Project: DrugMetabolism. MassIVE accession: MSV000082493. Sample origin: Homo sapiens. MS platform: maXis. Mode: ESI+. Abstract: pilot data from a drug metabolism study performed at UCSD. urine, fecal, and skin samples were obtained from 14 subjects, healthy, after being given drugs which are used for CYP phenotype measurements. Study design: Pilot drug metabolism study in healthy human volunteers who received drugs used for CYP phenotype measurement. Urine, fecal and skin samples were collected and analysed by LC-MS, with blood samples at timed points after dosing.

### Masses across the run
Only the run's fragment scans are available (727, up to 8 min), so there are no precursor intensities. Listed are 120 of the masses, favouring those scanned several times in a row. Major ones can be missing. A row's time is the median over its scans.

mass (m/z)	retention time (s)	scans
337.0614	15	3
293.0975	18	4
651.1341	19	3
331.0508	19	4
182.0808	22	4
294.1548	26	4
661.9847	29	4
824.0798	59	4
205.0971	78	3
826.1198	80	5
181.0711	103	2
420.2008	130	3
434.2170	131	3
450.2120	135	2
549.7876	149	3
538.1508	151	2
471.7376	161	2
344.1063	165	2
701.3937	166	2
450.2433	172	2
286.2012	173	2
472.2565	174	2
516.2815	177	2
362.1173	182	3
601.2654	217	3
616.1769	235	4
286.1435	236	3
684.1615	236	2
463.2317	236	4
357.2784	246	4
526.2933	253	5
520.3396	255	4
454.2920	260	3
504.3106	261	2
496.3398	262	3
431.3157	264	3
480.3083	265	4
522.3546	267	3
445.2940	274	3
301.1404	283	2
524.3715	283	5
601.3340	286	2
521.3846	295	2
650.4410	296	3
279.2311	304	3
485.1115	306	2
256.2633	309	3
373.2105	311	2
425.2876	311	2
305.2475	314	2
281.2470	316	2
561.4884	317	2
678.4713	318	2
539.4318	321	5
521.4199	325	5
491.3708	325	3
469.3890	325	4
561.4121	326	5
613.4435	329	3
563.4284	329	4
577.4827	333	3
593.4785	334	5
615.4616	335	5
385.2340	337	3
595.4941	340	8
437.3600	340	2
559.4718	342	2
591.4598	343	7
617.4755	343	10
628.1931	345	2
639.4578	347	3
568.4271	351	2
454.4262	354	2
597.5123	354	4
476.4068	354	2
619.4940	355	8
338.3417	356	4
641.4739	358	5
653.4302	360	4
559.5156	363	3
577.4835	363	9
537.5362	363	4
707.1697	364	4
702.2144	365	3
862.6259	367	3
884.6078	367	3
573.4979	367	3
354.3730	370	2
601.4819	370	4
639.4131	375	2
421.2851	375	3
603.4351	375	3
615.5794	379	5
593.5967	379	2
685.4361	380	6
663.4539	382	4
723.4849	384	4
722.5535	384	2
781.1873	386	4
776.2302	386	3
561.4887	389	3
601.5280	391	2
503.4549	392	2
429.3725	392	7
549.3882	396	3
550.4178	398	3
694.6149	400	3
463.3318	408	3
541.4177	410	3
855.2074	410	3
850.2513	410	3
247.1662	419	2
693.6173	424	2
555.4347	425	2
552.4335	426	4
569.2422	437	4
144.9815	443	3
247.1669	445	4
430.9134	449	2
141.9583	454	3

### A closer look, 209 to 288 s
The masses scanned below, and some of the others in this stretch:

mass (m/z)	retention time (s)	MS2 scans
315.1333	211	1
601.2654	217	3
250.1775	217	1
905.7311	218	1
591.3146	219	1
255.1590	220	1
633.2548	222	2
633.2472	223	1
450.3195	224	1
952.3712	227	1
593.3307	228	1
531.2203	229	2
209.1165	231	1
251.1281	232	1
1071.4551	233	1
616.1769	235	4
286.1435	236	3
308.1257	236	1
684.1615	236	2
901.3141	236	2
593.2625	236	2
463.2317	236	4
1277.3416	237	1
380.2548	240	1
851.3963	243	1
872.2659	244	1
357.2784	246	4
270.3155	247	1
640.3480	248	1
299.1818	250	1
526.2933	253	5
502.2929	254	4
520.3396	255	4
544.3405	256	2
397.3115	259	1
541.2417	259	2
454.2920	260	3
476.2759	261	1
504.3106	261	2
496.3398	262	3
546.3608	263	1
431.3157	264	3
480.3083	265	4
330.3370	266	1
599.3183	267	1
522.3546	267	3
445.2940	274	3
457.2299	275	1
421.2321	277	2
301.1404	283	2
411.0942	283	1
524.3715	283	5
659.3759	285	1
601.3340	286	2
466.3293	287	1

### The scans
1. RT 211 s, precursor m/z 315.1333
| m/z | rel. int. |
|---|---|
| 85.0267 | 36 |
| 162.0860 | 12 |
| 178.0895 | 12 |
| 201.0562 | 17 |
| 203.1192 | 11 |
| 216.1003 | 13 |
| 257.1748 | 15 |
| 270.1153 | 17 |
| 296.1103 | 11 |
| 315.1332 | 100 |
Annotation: Best ion formula, uncertain: C17H19N2O4+. The call may need more than this one scan.

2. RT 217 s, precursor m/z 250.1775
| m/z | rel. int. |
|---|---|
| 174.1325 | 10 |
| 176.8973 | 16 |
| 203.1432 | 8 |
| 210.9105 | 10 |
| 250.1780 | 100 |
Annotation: Best ion formula, uncertain: C13H25NNaO2+. Another ion of the same compound would help confirm this.

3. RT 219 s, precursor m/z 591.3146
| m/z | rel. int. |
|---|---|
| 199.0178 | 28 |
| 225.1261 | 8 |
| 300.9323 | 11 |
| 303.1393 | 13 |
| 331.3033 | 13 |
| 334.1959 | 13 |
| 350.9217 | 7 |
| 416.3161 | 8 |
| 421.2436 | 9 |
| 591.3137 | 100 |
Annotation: Best ion formula, uncertain: C30H48NaO10+.

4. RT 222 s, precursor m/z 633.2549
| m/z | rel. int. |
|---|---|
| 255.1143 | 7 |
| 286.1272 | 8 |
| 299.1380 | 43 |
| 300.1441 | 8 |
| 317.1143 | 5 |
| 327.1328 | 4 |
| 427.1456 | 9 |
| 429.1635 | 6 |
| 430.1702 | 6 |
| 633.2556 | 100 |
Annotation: Best ion formula, uncertain: C33H37N4O9+. The call may need more than this one scan. Confidence 0.62.
Peak assignments:
633.2556 C33H37N4O9+ precursor
430.1702 C17H26N4O9+•
427.1456 C17H23N4O9+
327.1328 C18H19N2O4+
317.1143 C16H17N2O5+
299.1380 C17H19N2O3+

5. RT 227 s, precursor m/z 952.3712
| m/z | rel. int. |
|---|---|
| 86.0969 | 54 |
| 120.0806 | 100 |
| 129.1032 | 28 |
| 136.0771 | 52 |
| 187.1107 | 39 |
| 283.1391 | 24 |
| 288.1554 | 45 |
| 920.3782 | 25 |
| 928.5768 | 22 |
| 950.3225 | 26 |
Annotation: By mass alone: 120.0806 C8H10N+, 86.0969 C5H12N+.

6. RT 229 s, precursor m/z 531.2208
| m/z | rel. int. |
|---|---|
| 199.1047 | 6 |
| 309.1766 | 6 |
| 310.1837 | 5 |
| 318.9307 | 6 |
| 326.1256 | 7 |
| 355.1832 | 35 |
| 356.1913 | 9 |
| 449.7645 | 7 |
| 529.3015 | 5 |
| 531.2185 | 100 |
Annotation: Best ion formula, uncertain: C26H36NaO10+. This scan alone may not settle the call.

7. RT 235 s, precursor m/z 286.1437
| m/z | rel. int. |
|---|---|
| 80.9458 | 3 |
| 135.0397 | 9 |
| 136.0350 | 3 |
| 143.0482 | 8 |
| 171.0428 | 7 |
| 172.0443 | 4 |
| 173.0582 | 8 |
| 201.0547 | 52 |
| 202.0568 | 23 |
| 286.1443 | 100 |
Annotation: The ion is C17H20NO3+. Confidence 0.98. Class: Benzodioxoles. This scan alone may not settle the call.
Peak assignments:
286.1443 C17H20NO3+ precursor
201.0547 C12H9O3+ loss of C5H11N
143.0482 C10H7O+ loss of C7H13NO2

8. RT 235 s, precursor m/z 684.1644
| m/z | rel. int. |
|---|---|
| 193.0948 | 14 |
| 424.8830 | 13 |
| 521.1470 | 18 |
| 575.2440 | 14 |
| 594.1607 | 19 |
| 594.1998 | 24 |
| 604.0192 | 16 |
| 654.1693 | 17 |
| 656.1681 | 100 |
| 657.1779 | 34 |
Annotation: Neutral losses: CO to 656.1681.

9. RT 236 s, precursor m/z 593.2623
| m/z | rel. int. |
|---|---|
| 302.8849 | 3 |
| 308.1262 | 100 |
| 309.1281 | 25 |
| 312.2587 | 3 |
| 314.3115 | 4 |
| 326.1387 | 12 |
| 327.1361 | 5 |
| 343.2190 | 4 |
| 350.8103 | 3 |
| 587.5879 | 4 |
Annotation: The ion is C34H38N2NaO6+. Confidence 0.96.
Peak assignments:
327.1361 C21H20NaO2+
326.1387 C19H20NO4+
308.1262 C17H19NNaO3+

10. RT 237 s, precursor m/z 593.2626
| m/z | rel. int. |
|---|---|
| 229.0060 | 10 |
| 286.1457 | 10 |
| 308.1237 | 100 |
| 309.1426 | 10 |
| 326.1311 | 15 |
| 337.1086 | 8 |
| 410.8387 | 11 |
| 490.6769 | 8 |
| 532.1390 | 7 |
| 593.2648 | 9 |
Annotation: The ion is C34H38N2NaO6+. This scan alone may not settle the call. Confidence 0.94.
Peak assignments:
593.2648 C34H38N2NaO6+ precursor
337.1086 C20H17O5+
326.1311 C23H18O2+•
309.1426 C13H22N2NaO5+
308.1237 C14H21NaO6+•
286.1457 C20H18N2+•

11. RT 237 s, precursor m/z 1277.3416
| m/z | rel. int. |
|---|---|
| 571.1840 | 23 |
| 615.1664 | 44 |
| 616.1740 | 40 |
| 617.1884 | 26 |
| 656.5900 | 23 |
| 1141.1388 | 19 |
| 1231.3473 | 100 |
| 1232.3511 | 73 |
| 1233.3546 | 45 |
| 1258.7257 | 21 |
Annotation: Neutral losses: CO2 to 1233.3546.

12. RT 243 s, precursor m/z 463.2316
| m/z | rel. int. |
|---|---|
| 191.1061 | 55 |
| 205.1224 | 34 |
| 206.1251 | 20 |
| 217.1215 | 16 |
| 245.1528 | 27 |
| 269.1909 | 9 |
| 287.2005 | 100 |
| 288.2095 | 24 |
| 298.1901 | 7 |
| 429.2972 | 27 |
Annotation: Best ion formula, uncertain: C25H35O8+. Confidence 0.86.
Peak assignments:
288.2095 C19H28O2+•
287.2005 C19H27O2+ loss of C6H8O6
269.1909 C19H25O+ loss of C6H10O7
245.1528 C16H21O2+
217.1215 C14H17O2+
205.1224 C13H17O2+
191.1061 C12H15O2+

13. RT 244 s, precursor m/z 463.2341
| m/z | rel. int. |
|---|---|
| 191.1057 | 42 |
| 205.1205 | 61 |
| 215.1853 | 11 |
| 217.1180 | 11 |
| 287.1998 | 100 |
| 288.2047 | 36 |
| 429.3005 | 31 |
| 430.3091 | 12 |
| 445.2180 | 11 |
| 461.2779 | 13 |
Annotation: Best ion formula, uncertain: C25H35O8+. This scan alone may not settle the call.

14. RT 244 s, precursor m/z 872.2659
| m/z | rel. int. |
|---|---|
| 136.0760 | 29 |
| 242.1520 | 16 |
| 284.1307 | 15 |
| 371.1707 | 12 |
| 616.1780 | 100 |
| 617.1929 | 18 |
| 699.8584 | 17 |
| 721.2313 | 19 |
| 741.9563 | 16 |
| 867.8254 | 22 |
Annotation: By mass alone: 136.0760 C8H10NO+.

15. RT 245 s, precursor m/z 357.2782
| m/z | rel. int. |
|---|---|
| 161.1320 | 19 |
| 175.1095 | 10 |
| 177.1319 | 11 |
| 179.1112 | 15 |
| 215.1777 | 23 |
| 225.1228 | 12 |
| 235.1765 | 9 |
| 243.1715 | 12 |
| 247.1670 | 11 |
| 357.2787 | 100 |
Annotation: Best ion formula, uncertain: C24H37O2+.

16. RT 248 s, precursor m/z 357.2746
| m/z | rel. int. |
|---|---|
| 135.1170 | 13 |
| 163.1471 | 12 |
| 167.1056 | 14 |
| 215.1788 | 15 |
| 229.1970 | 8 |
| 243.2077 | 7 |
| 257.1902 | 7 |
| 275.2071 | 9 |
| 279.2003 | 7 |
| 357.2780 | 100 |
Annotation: By mass alone: 135.1170 C10H15+.

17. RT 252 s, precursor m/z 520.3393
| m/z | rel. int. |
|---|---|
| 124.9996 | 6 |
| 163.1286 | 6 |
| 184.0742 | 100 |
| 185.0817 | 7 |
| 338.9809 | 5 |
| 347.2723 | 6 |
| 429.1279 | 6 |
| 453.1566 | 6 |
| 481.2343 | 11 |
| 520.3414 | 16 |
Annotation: Likely the lipid LPC 18:2 (C26H50NO7P, [M+H]+). Confidence 0.71.
Peak assignments:
520.3414 C26H51NO7P+ precursor
347.2723 C19H40O3P+ loss of C7H11NO4
185.0817 C9H13O4+
184.0742 C5H15NO4P+
124.9996 C2H6O4P+

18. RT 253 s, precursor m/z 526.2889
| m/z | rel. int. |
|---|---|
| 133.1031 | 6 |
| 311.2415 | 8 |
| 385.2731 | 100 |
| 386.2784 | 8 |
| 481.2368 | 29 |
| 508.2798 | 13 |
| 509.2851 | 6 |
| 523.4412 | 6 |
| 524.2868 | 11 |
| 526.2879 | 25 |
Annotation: Tentatively the lipid LPE 20:3 (C25H46NO7P, [M+Na]+). Confidence 0.58.
Peak assignments:
526.2879 C25H46NNaO7P+ precursor
508.2798 C25H44NNaO6P+ loss of H2O

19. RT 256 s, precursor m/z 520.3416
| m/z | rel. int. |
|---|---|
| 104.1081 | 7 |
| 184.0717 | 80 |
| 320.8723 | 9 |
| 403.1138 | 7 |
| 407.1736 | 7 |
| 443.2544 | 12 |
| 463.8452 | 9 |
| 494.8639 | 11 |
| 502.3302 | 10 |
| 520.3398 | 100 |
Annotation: The ion is C26H51NO7P+. This scan alone may not settle the call.

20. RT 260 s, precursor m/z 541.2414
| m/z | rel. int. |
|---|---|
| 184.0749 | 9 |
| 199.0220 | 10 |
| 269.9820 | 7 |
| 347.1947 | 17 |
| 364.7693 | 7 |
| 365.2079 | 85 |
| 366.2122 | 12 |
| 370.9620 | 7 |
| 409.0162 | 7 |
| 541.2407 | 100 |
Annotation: Best ion formula, uncertain: C28H38NaO9+. Confidence 0.58.
Peak assignments:
541.2407 C28H38NaO9+ precursor
365.2079 C22H30NaO3+ loss of C6H8O6
199.0220 C6H8NaO6+

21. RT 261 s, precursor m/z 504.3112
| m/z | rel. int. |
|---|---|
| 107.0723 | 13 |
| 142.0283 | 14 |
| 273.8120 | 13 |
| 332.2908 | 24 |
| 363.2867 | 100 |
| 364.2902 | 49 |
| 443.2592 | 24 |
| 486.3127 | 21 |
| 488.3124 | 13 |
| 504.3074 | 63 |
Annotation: The ion is C25H47NO7P+. This scan alone may not settle the call.

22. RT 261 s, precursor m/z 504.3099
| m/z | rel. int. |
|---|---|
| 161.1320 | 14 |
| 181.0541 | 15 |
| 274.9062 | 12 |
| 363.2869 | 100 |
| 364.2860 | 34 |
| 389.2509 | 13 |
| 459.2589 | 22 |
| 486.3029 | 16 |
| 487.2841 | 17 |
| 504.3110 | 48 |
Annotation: Fragments are those of a lysophosphatidylethanolamine. Mass fits LPE 20:3, C25H46NO7P, as [M+H]+.
Peak assignments:
504.3110 C25H47NO7P+ precursor
487.2841 C25H44O7P+ loss of NH3
364.2860 C22H38NO3+ loss of C3H9O4P
161.1320 C12H17+

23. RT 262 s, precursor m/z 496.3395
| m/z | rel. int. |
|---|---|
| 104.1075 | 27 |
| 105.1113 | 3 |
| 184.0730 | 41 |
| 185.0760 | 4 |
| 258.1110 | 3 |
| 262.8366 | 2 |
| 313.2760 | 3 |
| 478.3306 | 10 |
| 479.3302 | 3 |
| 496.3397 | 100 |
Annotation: LPC 16:0, C24H50NO7P, [M+H]+; lysophosphatidylcholine by its class-specific fragments.
Peak assignments:
496.3397 C24H51NO7P+ precursor
478.3306 C24H49NO6P+ loss of H2O
258.1110 C8H21NO6P+
184.0730 C5H15NO4P+
104.1075 C5H14NO+

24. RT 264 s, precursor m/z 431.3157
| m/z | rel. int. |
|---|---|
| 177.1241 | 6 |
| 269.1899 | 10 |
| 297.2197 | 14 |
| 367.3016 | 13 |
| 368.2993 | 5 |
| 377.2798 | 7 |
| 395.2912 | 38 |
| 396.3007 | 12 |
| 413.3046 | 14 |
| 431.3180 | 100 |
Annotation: The ion is C27H43O4+.

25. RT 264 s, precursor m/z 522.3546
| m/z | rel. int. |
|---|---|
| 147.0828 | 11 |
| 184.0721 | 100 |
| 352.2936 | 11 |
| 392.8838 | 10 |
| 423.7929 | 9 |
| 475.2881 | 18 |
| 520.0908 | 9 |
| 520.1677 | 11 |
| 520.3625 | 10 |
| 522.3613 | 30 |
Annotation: Best ion formula, uncertain: C26H53NO7P+. Confidence 0.79.

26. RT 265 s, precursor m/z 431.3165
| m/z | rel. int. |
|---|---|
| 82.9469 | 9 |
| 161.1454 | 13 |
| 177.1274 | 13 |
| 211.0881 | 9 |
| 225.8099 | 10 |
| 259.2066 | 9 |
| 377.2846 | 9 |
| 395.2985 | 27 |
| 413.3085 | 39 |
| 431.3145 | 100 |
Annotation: The ion is C27H43O4+. This scan alone may not settle the call.

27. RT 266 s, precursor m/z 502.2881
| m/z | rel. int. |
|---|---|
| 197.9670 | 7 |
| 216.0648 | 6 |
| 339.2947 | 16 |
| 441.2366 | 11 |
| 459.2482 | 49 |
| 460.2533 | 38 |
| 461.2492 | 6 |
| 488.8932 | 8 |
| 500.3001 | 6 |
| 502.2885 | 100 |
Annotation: Likely the lipid LPE 18:1 (C23H46NO7P, [M+Na]+).

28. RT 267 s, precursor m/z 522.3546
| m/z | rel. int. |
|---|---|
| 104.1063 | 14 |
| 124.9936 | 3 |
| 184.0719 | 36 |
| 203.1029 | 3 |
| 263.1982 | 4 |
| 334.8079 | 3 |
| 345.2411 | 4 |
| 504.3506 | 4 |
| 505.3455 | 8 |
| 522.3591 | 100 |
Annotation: Lipid: LPC 18:1 (C26H52NO7P, [M+H]+).
Peak assignments:
522.3591 C26H53NO7P+ precursor
104.1063 C5H14NO+

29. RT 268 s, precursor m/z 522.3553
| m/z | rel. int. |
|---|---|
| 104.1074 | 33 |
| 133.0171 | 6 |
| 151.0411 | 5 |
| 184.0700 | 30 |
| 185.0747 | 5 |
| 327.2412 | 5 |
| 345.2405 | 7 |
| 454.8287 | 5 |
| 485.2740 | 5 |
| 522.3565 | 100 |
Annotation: The ion is C26H53NO7P+.

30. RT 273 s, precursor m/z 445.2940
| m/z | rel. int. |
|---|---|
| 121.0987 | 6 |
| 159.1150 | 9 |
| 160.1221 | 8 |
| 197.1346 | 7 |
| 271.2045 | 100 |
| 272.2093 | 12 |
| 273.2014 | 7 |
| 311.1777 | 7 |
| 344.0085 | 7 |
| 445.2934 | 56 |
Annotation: Best ion formula, uncertain: C27H41O5+. Confidence 0.76. Class: Steroids and steroid derivatives.
Possible structures for C27H40O5 [M+H]+ (probability):
15% CC12CCC3C(CC=C4CC(OC(=O)CCCCCCC(=O)O)CCC43C)C1CCC2=O
4% CC(=O)C1(OC(=O)CCCCCO)CCC2C3CCC4=CC(=O)CCC4(C)C3CCC21C
4% CC(=O)OC1CCC2(C)C(=CCC3C2CCC2(C)C3CC(=O)C2C(C)CC2OCCO2)C1
77% not listed
Peak assignments:
445.2934 C27H41O5+ precursor
271.2045 C19H27O+ loss of C8H14O4

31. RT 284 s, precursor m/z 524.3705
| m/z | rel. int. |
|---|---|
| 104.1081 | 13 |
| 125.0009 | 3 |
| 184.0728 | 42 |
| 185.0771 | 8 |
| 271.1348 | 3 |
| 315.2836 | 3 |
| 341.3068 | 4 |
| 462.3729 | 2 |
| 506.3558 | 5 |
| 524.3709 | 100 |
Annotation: Level 3: LPC 18:0 | C26H54NO7P | [M+H]+. The spectrum gives chain length, not branching or attachment site.
Peak assignments:
524.3709 C26H55NO7P+ precursor
462.3729 C25H53NO4P+ loss of CH2O3
184.0728 C5H15NO4P+

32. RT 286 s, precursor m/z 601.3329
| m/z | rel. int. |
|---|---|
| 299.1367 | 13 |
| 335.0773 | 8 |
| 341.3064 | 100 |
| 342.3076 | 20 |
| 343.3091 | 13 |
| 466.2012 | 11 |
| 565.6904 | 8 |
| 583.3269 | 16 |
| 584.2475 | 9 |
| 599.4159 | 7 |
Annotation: Likely the lipid LPI 18:0 (C27H53O12P, [M+H]+). Confidence 0.74.
Peak assignments:
583.3269 C27H52O11P+ loss of H2O
341.3064 C21H41O3+

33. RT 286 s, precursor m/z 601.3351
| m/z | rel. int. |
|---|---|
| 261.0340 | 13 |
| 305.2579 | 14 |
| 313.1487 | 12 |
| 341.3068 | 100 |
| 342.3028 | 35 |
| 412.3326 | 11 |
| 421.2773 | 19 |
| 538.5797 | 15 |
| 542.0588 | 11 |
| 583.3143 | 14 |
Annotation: Best ion formula, uncertain: C27H54O12P+.

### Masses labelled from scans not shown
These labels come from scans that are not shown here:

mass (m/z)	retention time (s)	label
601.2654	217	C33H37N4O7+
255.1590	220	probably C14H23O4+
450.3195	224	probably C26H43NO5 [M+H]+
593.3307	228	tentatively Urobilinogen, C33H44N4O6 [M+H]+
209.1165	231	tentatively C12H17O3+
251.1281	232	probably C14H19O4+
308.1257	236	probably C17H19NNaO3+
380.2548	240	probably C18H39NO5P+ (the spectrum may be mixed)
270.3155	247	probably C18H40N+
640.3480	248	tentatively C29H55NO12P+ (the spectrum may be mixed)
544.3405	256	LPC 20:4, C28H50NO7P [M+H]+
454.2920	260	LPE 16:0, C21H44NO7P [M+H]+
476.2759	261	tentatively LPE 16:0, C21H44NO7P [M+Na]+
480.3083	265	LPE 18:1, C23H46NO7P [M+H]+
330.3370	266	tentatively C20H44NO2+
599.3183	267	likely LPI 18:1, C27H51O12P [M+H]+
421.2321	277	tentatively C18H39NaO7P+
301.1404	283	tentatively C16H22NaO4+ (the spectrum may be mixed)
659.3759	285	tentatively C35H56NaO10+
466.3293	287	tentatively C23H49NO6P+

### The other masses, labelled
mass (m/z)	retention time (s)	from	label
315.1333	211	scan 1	tentatively C17H19N2O4+
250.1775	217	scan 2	tentatively C13H25NNaO2+
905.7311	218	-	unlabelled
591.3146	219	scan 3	tentatively C30H48NaO10+
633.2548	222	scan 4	tentatively C33H37N4O9+
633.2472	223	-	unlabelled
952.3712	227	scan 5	unlabelled
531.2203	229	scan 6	tentatively C26H36NaO10+
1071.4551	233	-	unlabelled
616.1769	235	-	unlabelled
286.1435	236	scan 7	probably C17H20NO3+
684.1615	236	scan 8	unlabelled
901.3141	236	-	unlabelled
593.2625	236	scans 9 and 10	C34H38N2NaO6+
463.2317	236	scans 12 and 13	tentatively C25H35O8+
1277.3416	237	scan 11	unlabelled
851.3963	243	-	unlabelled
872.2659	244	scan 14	unlabelled
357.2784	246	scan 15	tentatively C24H37O2+
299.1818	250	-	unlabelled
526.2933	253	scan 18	tentatively LPE 20:3, C25H46NO7P [M+Na]+
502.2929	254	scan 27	likely LPE 18:1, C23H46NO7P [M+Na]+
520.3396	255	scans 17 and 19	likely LPC 18:2, C26H50NO7P [M+H]+
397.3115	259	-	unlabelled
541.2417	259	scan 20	tentatively C28H38NaO9+
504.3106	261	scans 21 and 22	LPE 20:3, C25H46NO7P [M+H]+
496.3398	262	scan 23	LPC 16:0, C24H50NO7P [M+H]+
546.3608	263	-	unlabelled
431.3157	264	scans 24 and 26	probably C27H43O4+
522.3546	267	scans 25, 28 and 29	LPC 18:1, C26H52NO7P [M+H]+
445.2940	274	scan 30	tentatively C27H41O5+
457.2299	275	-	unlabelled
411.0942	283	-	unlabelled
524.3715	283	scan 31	LPC 18:0, C26H54NO7P [M+H]+
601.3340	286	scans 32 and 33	likely LPI 18:0, C27H53O12P [M+H]+